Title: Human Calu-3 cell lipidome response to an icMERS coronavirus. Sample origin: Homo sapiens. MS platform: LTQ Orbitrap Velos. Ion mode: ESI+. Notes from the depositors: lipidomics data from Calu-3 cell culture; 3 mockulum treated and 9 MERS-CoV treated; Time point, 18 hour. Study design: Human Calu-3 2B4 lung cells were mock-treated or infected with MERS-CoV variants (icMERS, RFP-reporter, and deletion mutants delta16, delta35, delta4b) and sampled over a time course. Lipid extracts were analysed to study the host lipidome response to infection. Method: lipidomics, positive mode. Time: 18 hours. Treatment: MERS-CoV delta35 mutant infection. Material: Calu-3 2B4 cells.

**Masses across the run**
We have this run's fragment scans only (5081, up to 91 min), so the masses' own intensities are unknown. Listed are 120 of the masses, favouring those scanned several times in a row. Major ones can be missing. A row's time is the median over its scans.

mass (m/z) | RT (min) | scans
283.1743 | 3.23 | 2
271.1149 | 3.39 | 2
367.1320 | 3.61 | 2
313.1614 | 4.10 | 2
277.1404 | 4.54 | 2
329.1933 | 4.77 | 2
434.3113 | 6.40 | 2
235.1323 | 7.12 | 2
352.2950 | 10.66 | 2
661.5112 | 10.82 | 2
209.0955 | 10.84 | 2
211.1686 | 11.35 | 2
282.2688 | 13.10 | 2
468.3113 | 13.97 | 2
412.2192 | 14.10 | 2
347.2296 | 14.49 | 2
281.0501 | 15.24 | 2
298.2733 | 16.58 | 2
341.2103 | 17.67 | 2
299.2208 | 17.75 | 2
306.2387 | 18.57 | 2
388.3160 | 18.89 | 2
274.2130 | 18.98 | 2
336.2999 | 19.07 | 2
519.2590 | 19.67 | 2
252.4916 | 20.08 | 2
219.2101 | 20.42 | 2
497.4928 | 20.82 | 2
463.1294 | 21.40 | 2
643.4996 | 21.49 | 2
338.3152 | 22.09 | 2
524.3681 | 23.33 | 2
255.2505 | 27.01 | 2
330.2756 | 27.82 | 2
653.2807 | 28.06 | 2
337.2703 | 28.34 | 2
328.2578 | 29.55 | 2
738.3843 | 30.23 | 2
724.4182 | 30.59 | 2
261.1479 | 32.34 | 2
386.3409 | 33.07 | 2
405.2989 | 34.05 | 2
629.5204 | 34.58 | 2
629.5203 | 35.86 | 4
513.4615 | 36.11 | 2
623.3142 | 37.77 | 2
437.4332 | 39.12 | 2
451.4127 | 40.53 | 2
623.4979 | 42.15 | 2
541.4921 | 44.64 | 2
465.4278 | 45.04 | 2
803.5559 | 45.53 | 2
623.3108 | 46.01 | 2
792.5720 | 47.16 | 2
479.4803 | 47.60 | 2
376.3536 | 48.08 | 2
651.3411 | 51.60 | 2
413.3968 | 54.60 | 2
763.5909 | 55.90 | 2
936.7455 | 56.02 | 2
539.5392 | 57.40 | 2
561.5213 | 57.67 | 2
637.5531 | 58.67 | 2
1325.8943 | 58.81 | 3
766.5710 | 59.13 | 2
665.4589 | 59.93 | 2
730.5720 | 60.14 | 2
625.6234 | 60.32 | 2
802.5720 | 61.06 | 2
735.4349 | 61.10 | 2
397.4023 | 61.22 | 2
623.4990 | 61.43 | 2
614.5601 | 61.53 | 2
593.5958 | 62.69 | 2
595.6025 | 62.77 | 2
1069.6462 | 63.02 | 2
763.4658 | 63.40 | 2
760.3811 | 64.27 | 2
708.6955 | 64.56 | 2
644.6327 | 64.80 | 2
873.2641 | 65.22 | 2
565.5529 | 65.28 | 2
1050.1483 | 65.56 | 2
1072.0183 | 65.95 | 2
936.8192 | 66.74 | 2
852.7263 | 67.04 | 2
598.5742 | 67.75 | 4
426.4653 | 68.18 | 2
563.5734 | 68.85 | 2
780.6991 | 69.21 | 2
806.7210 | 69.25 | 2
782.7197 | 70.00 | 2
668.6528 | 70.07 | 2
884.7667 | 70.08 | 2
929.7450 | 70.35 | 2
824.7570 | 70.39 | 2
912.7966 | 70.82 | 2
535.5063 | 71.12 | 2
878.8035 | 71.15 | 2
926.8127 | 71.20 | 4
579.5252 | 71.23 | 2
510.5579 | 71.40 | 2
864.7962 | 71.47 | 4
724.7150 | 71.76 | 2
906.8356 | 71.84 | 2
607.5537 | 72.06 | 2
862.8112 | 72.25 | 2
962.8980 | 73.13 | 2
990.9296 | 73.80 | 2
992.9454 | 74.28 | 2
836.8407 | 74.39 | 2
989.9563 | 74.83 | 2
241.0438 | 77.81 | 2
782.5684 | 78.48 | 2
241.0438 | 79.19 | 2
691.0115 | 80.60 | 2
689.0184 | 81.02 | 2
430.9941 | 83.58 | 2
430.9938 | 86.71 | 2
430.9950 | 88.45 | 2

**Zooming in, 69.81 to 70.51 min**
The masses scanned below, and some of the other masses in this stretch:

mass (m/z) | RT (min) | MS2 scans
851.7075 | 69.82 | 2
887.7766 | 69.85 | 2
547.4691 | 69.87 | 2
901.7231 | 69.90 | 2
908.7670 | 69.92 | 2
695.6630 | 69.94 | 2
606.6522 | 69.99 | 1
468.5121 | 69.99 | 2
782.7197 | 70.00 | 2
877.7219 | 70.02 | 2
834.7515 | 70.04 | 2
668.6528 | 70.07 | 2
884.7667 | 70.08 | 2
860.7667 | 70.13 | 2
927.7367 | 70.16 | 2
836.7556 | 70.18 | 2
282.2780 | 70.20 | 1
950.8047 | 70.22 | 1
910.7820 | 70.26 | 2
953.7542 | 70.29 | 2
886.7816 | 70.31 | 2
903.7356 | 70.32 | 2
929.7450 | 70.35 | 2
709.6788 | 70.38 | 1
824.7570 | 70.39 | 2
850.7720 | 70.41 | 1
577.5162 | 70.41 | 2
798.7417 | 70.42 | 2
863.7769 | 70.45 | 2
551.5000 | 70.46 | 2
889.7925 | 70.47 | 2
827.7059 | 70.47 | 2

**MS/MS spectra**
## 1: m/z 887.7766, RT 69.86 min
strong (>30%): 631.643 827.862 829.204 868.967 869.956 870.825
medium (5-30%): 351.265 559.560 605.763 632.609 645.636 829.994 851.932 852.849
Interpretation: Best ion formula, uncertain: C55H103N2O6+. Another ion of the same compound would help confirm this.

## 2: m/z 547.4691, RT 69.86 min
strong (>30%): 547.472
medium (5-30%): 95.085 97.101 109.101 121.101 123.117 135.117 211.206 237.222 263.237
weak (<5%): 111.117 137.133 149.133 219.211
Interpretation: Ion C35H63O4+, likely [M+H-H2O]+ of C35H64O5; structure open. Estimated probability 0.92.
Peaks:
- 95.085 C7H11+
- 97.101 C7H13+
- 109.101 C8H13+
- 111.117 C8H15+
- 121.101 C9H13+
- 123.117 C9H15+
- 135.117 C10H15+
- 137.133 C10H17+
- 149.133 C11H17+
- 211.206 C14H27O+
- 219.211 C16H27+
- 237.222 C16H29O+
- 263.237 C18H31O+
- 547.472 C35H63O4+ (precursor)

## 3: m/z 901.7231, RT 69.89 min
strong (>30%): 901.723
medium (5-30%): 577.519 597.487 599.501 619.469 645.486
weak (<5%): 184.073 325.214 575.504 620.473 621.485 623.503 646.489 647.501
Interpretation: Unassigned.

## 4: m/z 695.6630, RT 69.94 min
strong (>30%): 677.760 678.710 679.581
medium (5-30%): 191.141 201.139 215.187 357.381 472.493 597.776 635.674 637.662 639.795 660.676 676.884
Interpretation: Likely inorganic or metal-containing ion. Estimated probability 0.65.

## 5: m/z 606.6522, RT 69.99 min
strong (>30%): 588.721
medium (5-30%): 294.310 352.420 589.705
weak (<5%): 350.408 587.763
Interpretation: Likely inorganic or metal-containing ion. Estimated probability 0.80.

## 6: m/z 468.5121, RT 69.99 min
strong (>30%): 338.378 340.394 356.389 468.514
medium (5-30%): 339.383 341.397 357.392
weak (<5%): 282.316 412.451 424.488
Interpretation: Best ion formula, uncertain: C31H66NO+. Estimated probability 0.52.
Peaks:
- 338.378 C23H48N+ (loss of C8H18O)
- 340.394 C23H50N+ (loss of C8H16O)
- 356.389 C23H50NO+ (loss of C8H16)
- 424.488 C29H62N+ (loss of C2H4O)
- 468.514 C31H66NO+ (precursor)

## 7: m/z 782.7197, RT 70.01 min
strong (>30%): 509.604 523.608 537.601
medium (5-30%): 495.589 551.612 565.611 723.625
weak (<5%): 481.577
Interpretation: Best ion formula, uncertain: C48H96NO6+.

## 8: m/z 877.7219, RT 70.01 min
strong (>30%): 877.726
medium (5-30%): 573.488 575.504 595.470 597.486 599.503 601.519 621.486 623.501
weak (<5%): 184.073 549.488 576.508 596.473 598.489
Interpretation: Ion C55H98NaO6+, likely [M+Na]+ of C55H98O6; structure open. Estimated probability 0.95.
Peaks:
- 573.488 C37H65O4+
- 595.470 C37H64NaO4+
- 621.486 C39H66NaO4+
- 877.726 C55H98NaO6+ (precursor)

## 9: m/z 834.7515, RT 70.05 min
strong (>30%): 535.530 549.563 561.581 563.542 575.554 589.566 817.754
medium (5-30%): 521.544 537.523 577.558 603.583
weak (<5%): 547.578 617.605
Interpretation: Best ion formula, uncertain: C52H100NO6+.

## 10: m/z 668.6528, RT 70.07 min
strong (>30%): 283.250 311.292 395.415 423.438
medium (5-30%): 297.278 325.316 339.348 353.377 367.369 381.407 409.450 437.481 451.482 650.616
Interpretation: Best ion formula, uncertain: C42H86NO4+.

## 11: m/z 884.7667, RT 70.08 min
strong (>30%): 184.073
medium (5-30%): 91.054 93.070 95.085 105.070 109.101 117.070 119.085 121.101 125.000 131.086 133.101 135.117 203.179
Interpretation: C56H98O6, seen as [M+NH4]+: TG 53:5. Sum composition; the individual chains are not resolved.
Peaks:
- 91.054 C7H7+
- 93.070 C7H9+
- 95.085 C7H11+
- 105.070 C8H9+
- 109.101 C8H13+
- 117.070 C9H9+
- 119.085 C9H11+
- 121.101 C9H13+
- 131.086 C10H11+
- 133.101 C10H13+
- 135.117 C10H15+
- 203.179 C15H23+

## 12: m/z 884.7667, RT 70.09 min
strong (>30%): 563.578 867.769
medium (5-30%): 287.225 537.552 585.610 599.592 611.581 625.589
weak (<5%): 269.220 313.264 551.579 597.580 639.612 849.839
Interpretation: The ion is C56H102NO6+. Estimated probability 0.94.
Peaks:
- 551.579 C37H75O2+
- 563.578 C38H75O2+
- 597.580 C38H77O4+
- 867.769 C56H101NO5+•

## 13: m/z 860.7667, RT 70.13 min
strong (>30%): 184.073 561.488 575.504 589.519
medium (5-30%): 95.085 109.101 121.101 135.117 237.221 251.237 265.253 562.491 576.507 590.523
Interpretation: Lipid: TG 51:3 (C54H98O6, [M+NH4]+).
Peaks:
- 95.085 C7H11+
- 109.101 C8H13+
- 121.101 C9H13+
- 135.117 C10H15+
- 237.221 C16H29O+
- 251.237 C17H31O+
- 265.253 C18H33O+
- 561.488 C36H65O4+
- 575.504 C37H67O4+
- 589.519 C38H69O4+

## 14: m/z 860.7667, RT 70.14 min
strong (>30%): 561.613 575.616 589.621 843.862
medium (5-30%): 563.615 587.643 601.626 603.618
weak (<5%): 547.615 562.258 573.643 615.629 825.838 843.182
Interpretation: Best ion formula, uncertain: C54H102NO6+.

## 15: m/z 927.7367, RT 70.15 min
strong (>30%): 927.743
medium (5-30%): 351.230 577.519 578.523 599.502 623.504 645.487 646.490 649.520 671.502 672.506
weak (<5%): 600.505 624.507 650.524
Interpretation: Best ion formula, uncertain: C59H100NaO6+.
Peaks:
- 351.230 C22H32NaO2+
- 577.519 C37H69O4+
- 623.504 C41H67O4+
- 649.520 C43H69O4+
- 671.502 C43H68NaO4+
- 927.743 C59H100NaO6+ (precursor)

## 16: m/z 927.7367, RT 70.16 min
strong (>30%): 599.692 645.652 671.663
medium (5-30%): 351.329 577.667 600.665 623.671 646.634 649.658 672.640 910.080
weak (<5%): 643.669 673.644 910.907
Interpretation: The ion is C59H100NaO6+. This scan alone may not settle the call.

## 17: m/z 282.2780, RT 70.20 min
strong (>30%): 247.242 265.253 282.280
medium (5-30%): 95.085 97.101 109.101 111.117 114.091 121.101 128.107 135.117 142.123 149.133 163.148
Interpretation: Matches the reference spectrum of FA 18:1 amide: C18H35NO, ion [M+H]+.
Peaks:
- 95.085 C7H11+ (loss of C11H25NO)
- 97.101 C7H13+ (loss of C11H23NO)
- 109.101 C8H13+ (loss of C10H23NO)
- 111.117 C8H15+ (loss of C10H21NO)
- 114.091 C6H12NO+ (loss of C12H24)
- 121.101 C9H13+
- 128.107 C7H14NO+ (loss of C11H22)
- 135.117 C10H15+
- 142.123 C8H16NO+ (loss of C10H20)
- 149.133 C11H17+
- 247.242 C18H31+ (loss of H2O + NH3)
- 265.253 C18H33O+ (loss of NH3)
- 282.280 C18H36NO+ (precursor)

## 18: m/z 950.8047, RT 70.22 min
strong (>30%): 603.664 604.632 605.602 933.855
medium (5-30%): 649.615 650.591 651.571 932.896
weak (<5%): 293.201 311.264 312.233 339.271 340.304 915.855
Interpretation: Best ion formula, uncertain: C61H106NO6+. What was isolated is the M+2 isotope of that ion.

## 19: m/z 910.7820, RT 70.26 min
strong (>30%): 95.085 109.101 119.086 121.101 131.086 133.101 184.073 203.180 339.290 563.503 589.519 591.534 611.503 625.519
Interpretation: Lipid: TG 55:6 (C58H100O6, [M+NH4]+).
Peaks:
- 95.085 C7H11+
- 109.101 C8H13+
- 119.086 C9H11+
- 121.101 C9H13+
- 131.086 C10H11+
- 133.101 C10H13+
- 203.180 C15H23+
- 339.290 C21H39O3+
- 563.503 C36H67O4+
- 589.519 C38H69O4+
- 591.534 C38H71O4+
- 611.503 C40H67O4+
- 625.519 C41H69O4+

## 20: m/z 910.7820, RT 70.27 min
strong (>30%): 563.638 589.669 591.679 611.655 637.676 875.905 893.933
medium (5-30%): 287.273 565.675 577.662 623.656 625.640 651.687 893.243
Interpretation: Best ion formula, uncertain: C58H104NO6+.

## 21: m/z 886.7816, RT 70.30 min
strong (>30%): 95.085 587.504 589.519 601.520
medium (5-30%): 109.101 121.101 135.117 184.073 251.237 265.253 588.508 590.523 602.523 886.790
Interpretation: Lipid: TG 53:4 (C56H100O6, [M+NH4]+).
Peaks:
- 95.085 C7H11+
- 109.101 C8H13+
- 121.101 C9H13+
- 135.117 C10H15+
- 251.237 C17H31O+
- 265.253 C18H33O+
- 587.504 C38H67O4+
- 589.519 C38H69O4+
- 601.520 C39H69O4+
- 886.790 C56H104NO6+ (precursor)

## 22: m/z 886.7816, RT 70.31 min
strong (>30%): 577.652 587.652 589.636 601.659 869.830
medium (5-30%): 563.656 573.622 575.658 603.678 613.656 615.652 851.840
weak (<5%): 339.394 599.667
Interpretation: Best ion formula, uncertain: C56H104NO6+.

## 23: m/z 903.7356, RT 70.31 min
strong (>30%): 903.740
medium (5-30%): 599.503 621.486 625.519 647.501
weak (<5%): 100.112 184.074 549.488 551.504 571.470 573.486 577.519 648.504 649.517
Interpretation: Ion C57H100NaO6+, likely [M+Na]+ of C57H100O6; structure open. Estimated probability 0.91.
Peaks:
- 549.488 C35H65O4+
- 551.504 C35H67O4+
- 647.501 C41H68NaO4+
- 903.740 C57H100NaO6+ (precursor)

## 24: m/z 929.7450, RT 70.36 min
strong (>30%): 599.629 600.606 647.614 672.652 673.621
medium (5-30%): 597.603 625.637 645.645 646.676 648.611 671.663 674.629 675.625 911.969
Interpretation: Best ion formula, uncertain: C59H100NaO6+. What was isolated is the M+2 isotope of that ion.

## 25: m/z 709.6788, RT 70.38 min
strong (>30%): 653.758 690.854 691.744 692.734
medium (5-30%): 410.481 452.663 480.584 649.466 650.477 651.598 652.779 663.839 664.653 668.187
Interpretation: Best ion formula, uncertain: C44H89N2O4+. Another ion of the same compound would help confirm this.

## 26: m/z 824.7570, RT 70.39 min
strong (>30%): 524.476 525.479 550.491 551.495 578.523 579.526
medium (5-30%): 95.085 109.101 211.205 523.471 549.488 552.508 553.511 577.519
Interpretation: Small ions: 109.101 C8H13+, 95.085 C7H11+.

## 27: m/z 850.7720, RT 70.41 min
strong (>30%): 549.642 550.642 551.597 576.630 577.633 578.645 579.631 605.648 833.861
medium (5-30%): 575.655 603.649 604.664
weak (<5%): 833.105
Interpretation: Best ion formula, uncertain: C53H102NO6+. What was isolated is the M+2 isotope of that ion.

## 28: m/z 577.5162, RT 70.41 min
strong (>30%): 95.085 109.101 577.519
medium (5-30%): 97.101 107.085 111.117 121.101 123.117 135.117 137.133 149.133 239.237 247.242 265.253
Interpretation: The ion is C37H69O4+. Estimated probability 1.00.
Peaks:
- 95.085 C7H11+
- 97.101 C7H13+
- 107.085 C8H11+
- 109.101 C8H13+
- 111.117 C8H15+
- 121.101 C9H13+
- 123.117 C9H15+
- 135.117 C10H15+
- 137.133 C10H17+
- 149.133 C11H17+
- 239.237 C16H31O+
- 247.242 C18H31+
- 265.253 C18H33O+
- 577.519 C37H69O4+ (precursor)

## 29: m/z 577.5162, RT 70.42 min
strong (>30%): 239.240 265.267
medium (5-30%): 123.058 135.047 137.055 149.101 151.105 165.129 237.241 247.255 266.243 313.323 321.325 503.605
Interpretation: The ion is C37H69O4+. This scan alone may not settle the call.

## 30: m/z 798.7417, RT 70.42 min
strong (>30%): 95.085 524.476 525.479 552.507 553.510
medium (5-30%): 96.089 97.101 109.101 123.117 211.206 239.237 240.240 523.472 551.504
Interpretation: Small ions: 123.117 C9H15+, 109.101 C8H13+, 97.101 C7H13+, 95.085 C7H11+.

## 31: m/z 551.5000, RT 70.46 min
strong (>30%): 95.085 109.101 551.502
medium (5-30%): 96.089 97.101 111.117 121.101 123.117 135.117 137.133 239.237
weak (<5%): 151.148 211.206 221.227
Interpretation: Best ion formula, uncertain: C35H67O4+. This scan alone may not settle the call. Estimated probability 0.80.
Peaks:
- 95.085 C7H11+
- 97.101 C7H13+
- 109.101 C8H13+
- 111.117 C8H15+
- 121.101 C9H13+
- 123.117 C9H15+
- 135.117 C10H15+
- 137.133 C10H17+
- 151.148 C11H19+
- 211.206 C14H27O+
- 221.227 C16H29+
- 239.237 C16H31O+
- 551.502 C35H67O4+ (precursor)

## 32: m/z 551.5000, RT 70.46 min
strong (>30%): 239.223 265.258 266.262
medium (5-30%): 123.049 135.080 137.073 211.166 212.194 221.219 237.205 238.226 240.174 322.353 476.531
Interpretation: Best ion formula, uncertain: C35H67O4+. This scan alone may not settle the call.

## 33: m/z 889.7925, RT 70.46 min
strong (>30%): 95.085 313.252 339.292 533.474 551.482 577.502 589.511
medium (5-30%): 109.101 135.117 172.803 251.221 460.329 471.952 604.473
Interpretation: Small ions: 135.117 C10H15+, 109.101 C8H13+, 95.085 C7H11+.

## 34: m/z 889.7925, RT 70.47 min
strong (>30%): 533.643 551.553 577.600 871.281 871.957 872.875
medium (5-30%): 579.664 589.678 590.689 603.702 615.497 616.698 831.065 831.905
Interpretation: Best ion formula, uncertain: C55H105N2O6+. Another ion of the same compound would help confirm this.

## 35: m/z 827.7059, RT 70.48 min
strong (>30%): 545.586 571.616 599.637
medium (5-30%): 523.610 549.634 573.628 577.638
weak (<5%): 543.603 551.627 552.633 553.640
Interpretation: The ion is C51H96NaO6+. This scan alone may not settle the call.

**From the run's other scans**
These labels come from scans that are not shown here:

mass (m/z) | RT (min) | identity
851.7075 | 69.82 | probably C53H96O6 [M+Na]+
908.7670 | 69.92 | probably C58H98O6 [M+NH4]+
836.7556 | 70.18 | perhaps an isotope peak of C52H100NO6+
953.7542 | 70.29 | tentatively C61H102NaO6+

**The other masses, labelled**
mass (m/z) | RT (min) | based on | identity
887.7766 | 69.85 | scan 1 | tentatively C55H103N2O6+
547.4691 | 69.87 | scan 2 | probably C35H64O5 [M+H-H2O]+
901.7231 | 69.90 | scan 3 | no label
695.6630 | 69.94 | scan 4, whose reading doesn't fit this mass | no label
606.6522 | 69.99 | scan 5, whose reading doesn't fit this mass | no label
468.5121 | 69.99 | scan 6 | tentatively C31H66NO+
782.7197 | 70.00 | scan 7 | tentatively C48H96NO6+
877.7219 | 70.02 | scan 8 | probably C55H98O6 [M+Na]+
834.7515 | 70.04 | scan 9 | tentatively C52H100NO6+
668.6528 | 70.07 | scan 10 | tentatively C42H86NO4+
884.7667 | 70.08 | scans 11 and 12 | putatively TG 53:5, C56H98O6 [M+NH4]+
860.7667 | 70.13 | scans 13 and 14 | TG 51:3, C54H98O6 [M+NH4]+
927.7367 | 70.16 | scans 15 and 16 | tentatively C59H100NaO6+
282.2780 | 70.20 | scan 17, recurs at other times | putatively FA 18:1 amide, C18H35NO [M+H]+, usually a lab contaminant (perhaps background, or a peak's tail)
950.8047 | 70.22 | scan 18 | perhaps an isotope peak of C61H106NO6+
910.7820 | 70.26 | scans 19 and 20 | TG 55:6, C58H100O6 [M+NH4]+
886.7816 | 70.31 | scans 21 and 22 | TG 53:4, C56H100O6 [M+NH4]+
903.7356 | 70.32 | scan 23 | probably C57H100O6 [M+Na]+
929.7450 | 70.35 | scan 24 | perhaps an isotope peak of C59H100NaO6+
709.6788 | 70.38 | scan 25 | tentatively C44H89N2O4+
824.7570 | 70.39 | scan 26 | no label
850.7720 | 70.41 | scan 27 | perhaps an isotope peak of C53H102NO6+
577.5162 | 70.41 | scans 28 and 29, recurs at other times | C37H69O4+ (perhaps background, or a peak's tail)
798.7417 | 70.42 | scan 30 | no label
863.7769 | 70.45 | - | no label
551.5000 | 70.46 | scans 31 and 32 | tentatively C35H67O4+
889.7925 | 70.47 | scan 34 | tentatively C55H105N2O6+
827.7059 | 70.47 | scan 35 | probably C51H96NaO6+